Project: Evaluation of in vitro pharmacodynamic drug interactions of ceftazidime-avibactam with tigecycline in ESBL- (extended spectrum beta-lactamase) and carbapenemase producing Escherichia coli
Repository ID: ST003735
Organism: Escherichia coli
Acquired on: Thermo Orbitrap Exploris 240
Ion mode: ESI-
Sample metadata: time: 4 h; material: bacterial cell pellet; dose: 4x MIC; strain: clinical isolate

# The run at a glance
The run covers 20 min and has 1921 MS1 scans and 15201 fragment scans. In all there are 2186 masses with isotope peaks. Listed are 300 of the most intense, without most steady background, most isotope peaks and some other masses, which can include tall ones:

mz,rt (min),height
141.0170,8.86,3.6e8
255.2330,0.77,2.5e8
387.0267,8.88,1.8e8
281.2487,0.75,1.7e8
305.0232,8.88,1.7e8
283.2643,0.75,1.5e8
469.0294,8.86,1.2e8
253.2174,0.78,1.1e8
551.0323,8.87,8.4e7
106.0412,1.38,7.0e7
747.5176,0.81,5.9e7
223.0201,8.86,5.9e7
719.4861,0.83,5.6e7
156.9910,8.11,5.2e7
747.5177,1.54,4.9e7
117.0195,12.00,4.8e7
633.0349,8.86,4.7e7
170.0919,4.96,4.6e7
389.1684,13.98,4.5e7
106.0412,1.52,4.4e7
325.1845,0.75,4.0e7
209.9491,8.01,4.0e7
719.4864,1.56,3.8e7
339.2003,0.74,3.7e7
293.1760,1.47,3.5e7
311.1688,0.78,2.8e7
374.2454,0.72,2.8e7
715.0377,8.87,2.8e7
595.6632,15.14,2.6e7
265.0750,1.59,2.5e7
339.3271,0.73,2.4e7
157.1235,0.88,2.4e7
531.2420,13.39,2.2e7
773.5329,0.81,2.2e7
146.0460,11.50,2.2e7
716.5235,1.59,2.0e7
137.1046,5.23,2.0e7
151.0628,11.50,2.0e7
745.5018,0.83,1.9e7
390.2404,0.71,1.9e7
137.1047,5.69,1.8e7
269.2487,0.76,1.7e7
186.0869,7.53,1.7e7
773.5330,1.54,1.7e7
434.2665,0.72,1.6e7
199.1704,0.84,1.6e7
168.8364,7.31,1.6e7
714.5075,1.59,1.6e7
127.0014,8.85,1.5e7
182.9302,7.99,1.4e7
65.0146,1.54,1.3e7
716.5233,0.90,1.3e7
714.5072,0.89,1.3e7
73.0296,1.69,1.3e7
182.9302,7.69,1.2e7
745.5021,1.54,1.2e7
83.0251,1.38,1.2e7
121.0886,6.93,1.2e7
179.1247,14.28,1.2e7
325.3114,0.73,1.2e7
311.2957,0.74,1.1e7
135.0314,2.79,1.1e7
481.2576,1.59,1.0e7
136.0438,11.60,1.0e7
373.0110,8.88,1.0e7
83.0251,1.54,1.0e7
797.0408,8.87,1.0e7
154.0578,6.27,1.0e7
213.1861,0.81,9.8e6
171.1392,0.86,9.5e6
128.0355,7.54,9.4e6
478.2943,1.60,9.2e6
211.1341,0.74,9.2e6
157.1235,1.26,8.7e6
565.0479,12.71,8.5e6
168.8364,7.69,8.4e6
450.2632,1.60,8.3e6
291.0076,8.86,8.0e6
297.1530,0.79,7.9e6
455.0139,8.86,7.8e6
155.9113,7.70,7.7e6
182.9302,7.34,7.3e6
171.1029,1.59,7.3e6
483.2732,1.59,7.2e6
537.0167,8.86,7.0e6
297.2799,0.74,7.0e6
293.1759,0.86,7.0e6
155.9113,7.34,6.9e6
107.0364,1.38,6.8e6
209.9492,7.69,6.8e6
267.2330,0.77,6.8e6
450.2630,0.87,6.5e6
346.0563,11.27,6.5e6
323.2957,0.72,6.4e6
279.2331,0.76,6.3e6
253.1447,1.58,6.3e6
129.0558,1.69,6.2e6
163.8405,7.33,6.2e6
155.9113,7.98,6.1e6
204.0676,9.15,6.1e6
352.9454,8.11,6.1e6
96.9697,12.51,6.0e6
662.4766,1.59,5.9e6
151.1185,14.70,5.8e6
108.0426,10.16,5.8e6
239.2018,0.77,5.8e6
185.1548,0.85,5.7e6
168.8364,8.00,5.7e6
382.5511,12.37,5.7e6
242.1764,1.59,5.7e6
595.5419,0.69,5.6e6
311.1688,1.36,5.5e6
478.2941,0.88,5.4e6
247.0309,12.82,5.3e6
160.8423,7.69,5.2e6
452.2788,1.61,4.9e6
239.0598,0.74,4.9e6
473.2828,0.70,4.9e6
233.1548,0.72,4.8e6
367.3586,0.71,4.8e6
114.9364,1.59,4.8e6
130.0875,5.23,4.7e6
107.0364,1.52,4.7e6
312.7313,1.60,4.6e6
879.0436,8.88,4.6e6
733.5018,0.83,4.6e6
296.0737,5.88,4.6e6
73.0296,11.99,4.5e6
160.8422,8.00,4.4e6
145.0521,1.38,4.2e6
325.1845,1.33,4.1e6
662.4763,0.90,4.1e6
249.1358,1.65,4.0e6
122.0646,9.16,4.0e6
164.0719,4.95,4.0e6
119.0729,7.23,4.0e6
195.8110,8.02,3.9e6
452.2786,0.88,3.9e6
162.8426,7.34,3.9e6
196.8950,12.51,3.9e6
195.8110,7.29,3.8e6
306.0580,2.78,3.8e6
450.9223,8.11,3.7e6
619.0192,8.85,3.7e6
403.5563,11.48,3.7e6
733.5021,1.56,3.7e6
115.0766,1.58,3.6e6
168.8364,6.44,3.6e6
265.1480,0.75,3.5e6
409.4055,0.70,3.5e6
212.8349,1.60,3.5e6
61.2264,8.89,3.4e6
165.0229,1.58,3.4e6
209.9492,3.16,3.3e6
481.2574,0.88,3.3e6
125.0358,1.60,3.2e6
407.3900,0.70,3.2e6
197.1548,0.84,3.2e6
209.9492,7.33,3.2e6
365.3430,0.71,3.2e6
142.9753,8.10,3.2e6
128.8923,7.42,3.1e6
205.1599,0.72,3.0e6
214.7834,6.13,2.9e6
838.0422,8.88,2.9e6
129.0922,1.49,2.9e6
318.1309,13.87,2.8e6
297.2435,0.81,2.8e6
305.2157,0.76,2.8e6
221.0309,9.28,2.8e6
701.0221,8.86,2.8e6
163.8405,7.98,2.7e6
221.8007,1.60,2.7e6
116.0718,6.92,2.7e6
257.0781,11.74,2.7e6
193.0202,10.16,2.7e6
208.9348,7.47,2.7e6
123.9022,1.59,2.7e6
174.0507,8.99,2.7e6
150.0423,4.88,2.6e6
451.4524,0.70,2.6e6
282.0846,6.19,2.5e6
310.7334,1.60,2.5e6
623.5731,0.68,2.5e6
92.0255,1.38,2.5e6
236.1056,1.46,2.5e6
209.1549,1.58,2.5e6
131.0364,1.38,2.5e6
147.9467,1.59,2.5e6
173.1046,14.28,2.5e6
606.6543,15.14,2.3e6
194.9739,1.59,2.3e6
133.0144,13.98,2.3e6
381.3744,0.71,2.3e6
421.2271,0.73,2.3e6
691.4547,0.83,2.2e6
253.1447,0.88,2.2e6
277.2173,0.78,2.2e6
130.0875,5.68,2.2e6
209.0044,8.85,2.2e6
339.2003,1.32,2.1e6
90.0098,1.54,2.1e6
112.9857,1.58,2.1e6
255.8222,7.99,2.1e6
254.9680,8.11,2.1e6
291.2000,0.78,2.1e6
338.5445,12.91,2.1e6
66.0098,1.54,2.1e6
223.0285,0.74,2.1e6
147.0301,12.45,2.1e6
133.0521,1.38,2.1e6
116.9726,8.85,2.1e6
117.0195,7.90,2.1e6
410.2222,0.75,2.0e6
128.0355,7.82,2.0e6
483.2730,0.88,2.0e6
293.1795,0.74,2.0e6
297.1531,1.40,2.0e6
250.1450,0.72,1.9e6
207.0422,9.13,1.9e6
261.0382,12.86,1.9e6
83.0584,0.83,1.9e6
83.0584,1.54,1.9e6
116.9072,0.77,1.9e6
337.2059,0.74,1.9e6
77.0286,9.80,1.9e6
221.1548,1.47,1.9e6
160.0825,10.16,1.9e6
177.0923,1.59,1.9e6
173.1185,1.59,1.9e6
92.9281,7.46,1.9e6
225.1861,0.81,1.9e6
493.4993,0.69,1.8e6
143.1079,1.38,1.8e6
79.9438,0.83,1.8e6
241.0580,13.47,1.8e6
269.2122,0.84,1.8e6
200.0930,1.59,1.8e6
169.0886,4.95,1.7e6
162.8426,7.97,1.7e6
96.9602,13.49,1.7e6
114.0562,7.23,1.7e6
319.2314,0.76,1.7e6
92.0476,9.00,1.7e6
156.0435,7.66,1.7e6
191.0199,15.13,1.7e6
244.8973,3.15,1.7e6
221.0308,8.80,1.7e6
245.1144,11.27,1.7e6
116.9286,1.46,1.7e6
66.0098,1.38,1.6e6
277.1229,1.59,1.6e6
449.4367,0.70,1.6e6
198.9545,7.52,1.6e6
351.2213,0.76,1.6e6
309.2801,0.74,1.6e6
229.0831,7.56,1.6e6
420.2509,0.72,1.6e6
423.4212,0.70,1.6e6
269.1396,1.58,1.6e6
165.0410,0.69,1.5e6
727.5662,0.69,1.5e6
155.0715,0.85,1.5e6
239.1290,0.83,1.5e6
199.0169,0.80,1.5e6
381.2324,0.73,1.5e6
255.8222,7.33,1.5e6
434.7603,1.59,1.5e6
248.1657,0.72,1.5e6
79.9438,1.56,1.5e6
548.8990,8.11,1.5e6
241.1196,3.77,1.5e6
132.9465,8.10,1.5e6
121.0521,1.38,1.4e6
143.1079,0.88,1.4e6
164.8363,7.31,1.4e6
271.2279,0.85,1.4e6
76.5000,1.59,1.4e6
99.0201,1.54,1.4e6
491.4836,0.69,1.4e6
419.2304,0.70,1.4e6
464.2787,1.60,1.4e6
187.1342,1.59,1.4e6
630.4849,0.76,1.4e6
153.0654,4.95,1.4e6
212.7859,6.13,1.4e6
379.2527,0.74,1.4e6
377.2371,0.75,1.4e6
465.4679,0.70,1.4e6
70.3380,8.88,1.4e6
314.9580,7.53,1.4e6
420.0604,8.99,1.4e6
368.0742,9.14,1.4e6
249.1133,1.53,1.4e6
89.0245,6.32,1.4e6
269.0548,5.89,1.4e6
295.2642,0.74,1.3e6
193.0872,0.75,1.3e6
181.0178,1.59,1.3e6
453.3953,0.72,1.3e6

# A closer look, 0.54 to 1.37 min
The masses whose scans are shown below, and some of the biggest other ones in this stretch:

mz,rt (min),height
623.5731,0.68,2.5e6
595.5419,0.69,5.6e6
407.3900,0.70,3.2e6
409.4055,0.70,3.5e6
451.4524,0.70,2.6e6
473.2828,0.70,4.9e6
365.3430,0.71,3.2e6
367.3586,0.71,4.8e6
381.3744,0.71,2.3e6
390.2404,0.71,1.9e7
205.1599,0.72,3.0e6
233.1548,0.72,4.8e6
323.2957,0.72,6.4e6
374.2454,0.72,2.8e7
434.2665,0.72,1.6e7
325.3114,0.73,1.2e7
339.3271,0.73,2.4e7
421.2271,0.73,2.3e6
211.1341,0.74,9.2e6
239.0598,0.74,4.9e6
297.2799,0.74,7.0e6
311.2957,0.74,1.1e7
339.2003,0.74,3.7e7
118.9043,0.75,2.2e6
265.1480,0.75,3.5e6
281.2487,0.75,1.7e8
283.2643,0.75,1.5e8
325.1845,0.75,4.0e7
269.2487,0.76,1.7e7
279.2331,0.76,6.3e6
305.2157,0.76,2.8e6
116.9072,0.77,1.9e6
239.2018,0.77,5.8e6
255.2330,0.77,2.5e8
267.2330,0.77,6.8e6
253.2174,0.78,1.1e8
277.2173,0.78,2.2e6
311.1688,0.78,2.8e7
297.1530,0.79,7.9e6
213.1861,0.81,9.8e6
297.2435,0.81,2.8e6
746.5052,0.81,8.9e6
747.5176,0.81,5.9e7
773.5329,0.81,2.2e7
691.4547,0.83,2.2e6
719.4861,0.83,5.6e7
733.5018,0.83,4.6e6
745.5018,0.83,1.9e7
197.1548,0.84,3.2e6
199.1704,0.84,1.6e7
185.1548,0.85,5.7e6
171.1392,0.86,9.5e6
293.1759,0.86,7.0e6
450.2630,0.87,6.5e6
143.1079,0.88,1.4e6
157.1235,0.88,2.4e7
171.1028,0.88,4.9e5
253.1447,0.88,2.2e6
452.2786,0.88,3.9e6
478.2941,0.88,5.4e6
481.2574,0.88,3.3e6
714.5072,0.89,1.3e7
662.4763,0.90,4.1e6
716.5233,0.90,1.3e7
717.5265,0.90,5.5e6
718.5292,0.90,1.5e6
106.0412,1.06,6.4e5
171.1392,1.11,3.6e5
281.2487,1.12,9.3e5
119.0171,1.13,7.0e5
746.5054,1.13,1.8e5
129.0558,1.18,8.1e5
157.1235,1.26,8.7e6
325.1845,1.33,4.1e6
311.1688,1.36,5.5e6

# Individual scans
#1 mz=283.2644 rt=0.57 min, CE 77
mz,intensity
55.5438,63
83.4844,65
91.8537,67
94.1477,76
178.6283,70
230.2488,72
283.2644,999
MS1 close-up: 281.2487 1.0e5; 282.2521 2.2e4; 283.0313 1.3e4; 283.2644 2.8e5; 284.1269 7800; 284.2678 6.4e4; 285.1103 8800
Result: Ion formula C18H35O2-; adduct and structure open. A better scan would help confirm this.

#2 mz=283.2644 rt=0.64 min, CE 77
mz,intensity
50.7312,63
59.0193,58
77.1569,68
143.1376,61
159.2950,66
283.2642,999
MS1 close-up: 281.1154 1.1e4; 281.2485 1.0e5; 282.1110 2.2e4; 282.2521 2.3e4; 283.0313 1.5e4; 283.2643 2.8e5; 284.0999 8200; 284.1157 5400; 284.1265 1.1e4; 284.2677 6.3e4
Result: Ion formula probably C18H35O2-. A better scan would help confirm this.

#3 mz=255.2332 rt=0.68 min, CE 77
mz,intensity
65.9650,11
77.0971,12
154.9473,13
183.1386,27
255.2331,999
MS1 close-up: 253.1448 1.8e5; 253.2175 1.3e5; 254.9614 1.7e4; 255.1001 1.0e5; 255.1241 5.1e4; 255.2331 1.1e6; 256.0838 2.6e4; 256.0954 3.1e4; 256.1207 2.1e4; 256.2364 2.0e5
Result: Ion formula C16H31O2-; adduct and structure open. Possibly formed in the source.

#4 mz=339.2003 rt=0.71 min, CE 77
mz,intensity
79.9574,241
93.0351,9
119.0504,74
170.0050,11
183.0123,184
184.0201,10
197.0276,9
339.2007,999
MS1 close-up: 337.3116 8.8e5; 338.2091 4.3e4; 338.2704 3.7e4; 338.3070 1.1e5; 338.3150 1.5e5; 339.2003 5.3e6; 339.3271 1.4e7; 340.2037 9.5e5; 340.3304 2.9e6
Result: Reads as calcium adduct ion (CaC13H35N2O3S-). The spectrum may be mixed.

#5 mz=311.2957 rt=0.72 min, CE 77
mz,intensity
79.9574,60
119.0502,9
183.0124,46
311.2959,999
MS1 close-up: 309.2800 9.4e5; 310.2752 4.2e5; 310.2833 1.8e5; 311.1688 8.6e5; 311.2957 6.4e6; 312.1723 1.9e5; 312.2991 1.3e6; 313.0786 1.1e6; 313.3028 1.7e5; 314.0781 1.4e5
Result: Likely formula C20H40O2 ([M-H]-, ion C20H39O2-).

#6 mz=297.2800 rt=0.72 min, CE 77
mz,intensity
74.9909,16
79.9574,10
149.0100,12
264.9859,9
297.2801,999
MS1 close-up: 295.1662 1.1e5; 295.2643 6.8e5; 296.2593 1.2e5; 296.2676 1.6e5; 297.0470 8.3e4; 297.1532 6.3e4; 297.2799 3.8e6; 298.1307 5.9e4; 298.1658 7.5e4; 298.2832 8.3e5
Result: Ion formula C19H37O2-; adduct and structure open.

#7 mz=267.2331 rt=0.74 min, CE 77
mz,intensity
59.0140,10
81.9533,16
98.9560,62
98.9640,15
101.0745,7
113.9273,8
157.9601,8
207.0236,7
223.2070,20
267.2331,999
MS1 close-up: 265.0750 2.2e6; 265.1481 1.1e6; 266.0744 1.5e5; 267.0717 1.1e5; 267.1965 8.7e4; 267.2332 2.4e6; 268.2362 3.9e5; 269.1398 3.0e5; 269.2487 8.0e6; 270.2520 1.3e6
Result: Ion formula C17H31O2-; adduct and structure open. Possibly formed in the source.

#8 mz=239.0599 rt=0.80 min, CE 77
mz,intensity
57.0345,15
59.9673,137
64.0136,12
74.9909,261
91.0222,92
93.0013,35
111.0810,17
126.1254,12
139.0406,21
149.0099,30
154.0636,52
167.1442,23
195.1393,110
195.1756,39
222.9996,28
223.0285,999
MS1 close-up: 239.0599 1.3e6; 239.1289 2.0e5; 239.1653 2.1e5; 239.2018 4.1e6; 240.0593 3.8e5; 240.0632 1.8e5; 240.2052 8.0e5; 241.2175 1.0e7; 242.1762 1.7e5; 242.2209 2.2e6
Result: Tentative formulas, best first: C8H15O6S- 0.78. Top candidate: [M-H]- of C8H16O6S. If C8H15O6S-: assigned product ions: 223.0285 C7H11O6S-, 91.0222 C3H7OS-, 74.9909 C2H3OS-. The spectrum may be mixed.

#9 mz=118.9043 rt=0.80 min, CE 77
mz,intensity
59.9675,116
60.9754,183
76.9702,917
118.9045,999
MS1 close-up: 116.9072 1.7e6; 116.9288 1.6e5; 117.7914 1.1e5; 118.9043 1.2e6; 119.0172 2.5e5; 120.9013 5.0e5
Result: Reads as inorganic or metal-containing ion.

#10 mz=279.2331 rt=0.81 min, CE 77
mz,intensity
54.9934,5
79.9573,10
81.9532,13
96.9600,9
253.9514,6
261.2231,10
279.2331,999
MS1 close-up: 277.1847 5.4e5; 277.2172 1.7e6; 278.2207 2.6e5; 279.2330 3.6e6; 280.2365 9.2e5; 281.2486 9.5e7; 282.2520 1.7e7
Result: Ion formula probably C18H31O2-.

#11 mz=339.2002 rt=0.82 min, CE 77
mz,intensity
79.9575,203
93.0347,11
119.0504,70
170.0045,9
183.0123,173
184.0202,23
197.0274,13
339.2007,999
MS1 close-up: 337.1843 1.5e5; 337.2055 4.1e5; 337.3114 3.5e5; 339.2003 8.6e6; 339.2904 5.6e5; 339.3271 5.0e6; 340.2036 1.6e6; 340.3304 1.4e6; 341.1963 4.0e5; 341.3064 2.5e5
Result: Reads as calcium adduct ion (CaC13H35N2O3S-).

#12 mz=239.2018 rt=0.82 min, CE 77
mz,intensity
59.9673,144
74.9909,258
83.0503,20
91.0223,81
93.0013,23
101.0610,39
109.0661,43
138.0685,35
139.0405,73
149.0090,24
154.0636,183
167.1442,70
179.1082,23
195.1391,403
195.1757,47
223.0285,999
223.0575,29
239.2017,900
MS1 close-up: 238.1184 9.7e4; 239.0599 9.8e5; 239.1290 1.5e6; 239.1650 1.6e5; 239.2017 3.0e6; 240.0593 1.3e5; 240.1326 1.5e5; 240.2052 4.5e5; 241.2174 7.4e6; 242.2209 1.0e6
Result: Ion formula C15H27O2-; adduct and structure open. Much of the strong signal is not assigned to this ion.

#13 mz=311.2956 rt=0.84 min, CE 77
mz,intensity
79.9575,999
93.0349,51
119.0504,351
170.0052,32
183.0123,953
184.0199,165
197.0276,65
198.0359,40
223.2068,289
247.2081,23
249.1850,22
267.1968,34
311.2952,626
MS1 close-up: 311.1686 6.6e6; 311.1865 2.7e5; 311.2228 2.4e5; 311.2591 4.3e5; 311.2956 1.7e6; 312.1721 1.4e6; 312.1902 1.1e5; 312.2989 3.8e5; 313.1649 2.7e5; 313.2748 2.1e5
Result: Likely formula C20H40O2 ([M-H]-, ion C20H39O2-). The spectrum may be mixed.

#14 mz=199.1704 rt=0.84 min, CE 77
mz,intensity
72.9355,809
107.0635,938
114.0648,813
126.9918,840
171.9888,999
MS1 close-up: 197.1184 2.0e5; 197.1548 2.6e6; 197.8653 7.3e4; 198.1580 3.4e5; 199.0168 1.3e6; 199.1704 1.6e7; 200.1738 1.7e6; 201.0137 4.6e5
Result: Ion formula C12H23O2-; adduct and structure open. Much of the strong signal is not assigned to this ion.

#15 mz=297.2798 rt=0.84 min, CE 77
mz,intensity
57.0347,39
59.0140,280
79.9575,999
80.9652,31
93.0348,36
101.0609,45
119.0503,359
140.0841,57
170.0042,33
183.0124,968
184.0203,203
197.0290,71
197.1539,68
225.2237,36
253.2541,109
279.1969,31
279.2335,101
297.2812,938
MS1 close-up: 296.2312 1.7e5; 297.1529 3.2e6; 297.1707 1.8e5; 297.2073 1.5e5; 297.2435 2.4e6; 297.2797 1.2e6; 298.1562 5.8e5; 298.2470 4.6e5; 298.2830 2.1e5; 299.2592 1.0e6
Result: Ion formula C19H37O2-; adduct and structure open. The spectrum may be mixed.

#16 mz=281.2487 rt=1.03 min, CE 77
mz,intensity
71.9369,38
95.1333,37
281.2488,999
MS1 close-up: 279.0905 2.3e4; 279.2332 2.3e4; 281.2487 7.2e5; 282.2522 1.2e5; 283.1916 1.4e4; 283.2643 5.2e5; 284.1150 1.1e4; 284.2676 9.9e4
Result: Ion formula probably C18H33O2-. A better scan would help confirm this.

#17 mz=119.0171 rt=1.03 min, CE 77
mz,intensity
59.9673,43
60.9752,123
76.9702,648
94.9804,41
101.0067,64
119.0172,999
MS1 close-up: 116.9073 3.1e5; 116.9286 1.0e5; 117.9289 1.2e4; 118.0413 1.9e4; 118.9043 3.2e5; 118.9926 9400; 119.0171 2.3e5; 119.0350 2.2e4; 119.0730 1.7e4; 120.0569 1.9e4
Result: Ion formula probably C4H7O2S-. Class: Sulfonyls. The spectrum may be mixed.
Peaks: 119.0172: C4H7O2S- precursor | 101.0067: C4H5OS- loss of H2O | 76.9702: CHO2S- loss of C3H6 | 60.9752: CHOS- loss of C3H6O

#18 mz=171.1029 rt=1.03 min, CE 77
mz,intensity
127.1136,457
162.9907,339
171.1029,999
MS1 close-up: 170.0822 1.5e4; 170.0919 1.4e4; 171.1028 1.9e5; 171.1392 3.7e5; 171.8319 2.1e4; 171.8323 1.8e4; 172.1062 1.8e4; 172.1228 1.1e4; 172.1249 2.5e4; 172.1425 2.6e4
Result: Likely formula C9H16O3 ([M-H]-, ion C9H15O3-). A better scan would help confirm this. The spectrum may be mixed.
Ranked candidates for C9H16O3 [M-H]-: FA 9:1+1O, O=CCCCCCCCC(=O)O, p=0.07 | 6-propionyl n-caproic acid, CCC(=O)CCCCCC(=O)O, p=0.03 | not listed, p=0.90
Peaks: 171.1029: C9H15O3- precursor | 127.1136: C8H15O- loss of CO2

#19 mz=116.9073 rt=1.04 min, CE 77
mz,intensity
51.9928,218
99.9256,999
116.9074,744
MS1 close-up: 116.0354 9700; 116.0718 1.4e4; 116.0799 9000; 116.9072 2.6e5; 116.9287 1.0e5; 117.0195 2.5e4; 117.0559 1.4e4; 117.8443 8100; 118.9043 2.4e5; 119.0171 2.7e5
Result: Ion formula CCl3-; adduct and structure open. A better scan would help confirm this.

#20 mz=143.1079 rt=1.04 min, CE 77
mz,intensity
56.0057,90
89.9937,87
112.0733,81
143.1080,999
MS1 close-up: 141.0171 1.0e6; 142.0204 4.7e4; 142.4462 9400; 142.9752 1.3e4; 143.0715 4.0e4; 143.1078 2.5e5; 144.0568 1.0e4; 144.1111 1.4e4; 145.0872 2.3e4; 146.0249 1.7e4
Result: Ion formula C8H15O2-; adduct and structure open.

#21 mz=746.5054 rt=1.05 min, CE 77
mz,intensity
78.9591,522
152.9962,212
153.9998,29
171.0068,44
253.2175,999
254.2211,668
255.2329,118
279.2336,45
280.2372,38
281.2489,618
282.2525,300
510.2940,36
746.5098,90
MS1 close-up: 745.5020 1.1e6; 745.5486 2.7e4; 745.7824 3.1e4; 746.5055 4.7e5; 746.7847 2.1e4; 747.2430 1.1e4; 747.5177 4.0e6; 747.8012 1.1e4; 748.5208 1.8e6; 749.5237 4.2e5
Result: Ion formula probably C40H74O10P-.

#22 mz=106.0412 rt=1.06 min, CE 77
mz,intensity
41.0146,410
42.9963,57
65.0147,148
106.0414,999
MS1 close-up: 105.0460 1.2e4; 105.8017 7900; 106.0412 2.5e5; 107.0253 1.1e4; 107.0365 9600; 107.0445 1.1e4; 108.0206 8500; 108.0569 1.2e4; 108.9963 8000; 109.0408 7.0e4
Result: Likely formula C5H5N3 ([M-H]-, ion C5H4N3-).
Peaks: 106.0414: C5H4N3- precursor | 65.0147: C3HN2- loss of C2H3N

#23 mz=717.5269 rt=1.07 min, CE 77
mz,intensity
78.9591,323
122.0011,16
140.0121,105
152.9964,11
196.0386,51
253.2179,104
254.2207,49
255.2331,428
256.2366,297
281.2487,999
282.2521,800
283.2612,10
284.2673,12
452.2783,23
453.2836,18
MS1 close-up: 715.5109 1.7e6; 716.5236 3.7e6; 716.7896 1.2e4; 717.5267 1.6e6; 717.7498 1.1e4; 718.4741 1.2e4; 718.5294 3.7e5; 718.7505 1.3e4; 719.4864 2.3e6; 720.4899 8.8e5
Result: Likely the lipid PE 34:1 (C39H76NO8P, [M-H]-). What was isolated is the M+1 isotope of that ion.

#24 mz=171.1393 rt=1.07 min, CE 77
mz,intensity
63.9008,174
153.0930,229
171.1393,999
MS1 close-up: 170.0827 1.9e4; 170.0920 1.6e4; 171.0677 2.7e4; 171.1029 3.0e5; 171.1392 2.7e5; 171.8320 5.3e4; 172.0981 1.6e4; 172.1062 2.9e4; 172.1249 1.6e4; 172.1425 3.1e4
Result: Ion formula C10H19O2-; adduct and structure open. A better scan would help confirm this. The spectrum may be mixed.

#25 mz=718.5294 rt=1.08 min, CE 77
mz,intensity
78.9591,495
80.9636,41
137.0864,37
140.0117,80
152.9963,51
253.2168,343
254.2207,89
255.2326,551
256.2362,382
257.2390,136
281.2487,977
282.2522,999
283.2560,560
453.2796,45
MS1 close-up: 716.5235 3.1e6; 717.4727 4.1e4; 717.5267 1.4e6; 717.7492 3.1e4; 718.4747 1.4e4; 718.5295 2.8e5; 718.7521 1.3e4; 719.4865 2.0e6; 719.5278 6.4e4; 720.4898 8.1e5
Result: Ion formula probably C39H75NO8P-. What was isolated is the M+2 isotope of that ion.

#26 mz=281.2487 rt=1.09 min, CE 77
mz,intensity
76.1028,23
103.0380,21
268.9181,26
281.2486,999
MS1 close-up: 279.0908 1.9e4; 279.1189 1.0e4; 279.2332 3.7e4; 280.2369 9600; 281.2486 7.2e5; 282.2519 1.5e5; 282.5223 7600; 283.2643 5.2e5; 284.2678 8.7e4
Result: Ion formula C18H33O2-; adduct and structure open. Possibly formed in the source.

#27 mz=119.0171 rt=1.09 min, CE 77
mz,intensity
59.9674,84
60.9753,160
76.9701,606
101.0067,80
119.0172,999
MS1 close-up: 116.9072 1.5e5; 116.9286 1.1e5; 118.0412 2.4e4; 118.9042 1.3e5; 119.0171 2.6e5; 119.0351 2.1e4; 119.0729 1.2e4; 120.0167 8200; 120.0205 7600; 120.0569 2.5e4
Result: Ion formula probably C4H7O2S-. Class: Sulfonyls.
Peaks: 119.0172: C4H7O2S- precursor | 101.0067: C4H5OS- loss of H2O | 76.9701: CHO2S- loss of C3H6 | 60.9753: CHOS- loss of C3H6O

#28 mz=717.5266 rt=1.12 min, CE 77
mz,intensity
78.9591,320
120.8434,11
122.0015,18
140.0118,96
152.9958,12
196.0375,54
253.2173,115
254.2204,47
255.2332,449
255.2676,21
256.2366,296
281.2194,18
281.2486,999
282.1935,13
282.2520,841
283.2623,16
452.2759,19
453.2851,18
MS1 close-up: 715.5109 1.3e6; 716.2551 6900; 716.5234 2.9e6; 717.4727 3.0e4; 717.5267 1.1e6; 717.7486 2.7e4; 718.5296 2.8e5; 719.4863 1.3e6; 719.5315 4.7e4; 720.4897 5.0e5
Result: Likely the lipid PE 34:1 (C39H76NO8P, [M-H]-). What was isolated is the M+1 isotope of that ion.

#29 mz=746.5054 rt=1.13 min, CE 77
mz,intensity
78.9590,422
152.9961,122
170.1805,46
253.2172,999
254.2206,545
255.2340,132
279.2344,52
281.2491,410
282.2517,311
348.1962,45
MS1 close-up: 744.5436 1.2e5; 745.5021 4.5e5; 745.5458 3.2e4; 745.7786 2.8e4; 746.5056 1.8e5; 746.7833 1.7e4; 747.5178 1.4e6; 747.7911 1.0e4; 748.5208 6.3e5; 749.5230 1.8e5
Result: Ion formula probably C40H74O10P-.

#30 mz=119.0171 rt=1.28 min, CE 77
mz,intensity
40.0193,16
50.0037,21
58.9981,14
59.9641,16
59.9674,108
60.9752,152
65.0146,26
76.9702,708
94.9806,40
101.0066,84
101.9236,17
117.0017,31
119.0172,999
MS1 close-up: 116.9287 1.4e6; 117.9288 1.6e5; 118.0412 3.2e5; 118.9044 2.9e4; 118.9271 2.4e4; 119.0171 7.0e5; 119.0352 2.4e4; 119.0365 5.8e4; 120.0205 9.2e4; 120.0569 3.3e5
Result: Ion formula probably C4H7O2S-. Class: Sulfonyls.
Peaks: 119.0172: C4H7O2S- precursor | 101.0066: C4H5OS- loss of H2O | 76.9702: CHO2S- loss of C3H6 | 60.9752: CHOS- loss of C3H6O

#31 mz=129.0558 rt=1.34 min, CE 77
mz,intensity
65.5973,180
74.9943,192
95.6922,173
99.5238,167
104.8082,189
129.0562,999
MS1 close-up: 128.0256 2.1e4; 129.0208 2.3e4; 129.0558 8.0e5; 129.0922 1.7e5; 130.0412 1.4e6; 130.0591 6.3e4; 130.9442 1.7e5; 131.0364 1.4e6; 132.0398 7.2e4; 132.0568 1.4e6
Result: Ion formula C6H9O3-; adduct and structure open. A better scan would help confirm this.

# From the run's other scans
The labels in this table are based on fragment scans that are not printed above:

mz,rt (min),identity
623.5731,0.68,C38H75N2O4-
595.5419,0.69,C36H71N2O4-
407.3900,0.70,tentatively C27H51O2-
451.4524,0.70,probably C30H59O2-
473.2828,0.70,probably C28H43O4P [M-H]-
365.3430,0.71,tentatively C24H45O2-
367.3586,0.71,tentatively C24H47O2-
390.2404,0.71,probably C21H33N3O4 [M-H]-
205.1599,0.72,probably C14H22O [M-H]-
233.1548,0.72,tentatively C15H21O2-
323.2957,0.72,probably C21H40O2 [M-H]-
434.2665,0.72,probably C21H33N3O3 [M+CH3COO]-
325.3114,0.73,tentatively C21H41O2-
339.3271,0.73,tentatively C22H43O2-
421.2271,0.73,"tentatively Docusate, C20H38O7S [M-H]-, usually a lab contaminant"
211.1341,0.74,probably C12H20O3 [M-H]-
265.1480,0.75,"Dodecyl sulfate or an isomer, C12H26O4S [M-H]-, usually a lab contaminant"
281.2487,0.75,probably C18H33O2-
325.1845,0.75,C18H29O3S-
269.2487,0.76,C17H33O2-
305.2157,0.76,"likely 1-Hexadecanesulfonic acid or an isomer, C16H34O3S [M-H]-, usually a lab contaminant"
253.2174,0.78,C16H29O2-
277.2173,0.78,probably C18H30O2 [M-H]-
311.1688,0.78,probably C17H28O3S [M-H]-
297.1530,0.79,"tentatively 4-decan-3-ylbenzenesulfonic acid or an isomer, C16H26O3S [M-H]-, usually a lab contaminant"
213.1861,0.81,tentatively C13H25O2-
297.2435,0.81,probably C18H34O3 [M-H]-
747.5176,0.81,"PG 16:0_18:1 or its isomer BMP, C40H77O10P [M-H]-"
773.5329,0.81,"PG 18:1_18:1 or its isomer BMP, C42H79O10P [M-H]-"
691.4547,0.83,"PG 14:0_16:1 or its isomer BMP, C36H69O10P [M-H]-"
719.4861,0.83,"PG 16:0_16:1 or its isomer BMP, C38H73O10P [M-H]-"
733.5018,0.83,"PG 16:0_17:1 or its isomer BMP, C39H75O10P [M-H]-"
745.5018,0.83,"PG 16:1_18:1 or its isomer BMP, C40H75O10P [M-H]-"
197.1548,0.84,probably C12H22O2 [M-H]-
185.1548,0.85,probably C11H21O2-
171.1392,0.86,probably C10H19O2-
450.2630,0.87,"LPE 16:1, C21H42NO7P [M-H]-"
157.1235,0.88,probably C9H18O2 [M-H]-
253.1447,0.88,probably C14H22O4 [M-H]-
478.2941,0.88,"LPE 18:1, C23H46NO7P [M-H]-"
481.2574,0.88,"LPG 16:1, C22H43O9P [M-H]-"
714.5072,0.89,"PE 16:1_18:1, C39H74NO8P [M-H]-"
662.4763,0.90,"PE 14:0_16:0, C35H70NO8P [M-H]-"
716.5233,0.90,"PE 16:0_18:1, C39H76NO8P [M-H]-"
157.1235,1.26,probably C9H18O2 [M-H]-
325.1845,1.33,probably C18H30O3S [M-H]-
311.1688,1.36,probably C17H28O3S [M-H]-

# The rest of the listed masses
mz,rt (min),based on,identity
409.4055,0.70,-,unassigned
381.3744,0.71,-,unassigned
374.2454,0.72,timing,probably [M-H]- of the molecule that gives 434.2665 (C21H33N3O3)
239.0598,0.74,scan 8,unassigned
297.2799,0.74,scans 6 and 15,probably C19H37O2-
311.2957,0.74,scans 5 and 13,probably C20H40O2 [M-H]-
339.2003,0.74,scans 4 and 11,probably a calcium adduct ion
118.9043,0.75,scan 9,probably an inorganic or metal-containing ion
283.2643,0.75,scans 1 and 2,probably C18H35O2-
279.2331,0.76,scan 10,tentatively C18H31O2-
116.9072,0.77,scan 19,probably CCl3-
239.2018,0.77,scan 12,probably C15H27O2- (the spectrum may be mixed)
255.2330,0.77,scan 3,probably C16H31O2-
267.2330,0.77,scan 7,probably C17H31O2-
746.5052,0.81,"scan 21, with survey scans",probably an isotope peak of 745.5018
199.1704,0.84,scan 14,probably C12H23O2- (the spectrum may be mixed)
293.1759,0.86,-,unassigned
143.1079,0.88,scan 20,probably C8H15O2-
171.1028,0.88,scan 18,probably C9H16O3 [M-H]- (the spectrum may be mixed)
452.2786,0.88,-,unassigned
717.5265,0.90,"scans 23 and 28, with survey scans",probably an isotope peak of 716.5233
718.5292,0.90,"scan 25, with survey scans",probably an isotope peak of 716.5233
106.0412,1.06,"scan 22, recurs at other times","probably C5H5N3 [M-H]- (perhaps background, or a peak's tail)"
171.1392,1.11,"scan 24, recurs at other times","probably C10H19O2- (the spectrum may be mixed) (perhaps background, or a peak's tail)"
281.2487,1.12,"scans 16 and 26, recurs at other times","tentatively C18H33O2- (perhaps background, or a peak's tail)"
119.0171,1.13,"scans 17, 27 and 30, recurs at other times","tentatively C4H7O2S- (the spectrum may be mixed) (perhaps background, or a peak's tail)"
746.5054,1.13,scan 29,perhaps an isotope peak of C40H74O10P-
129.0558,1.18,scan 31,probably C6H9O3-

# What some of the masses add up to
- At 0.72 min, 2 masses probably come from one molecule, C21H33N3O3: 434.2665 [M+CH3COO]- and 374.2454 [M-H]-.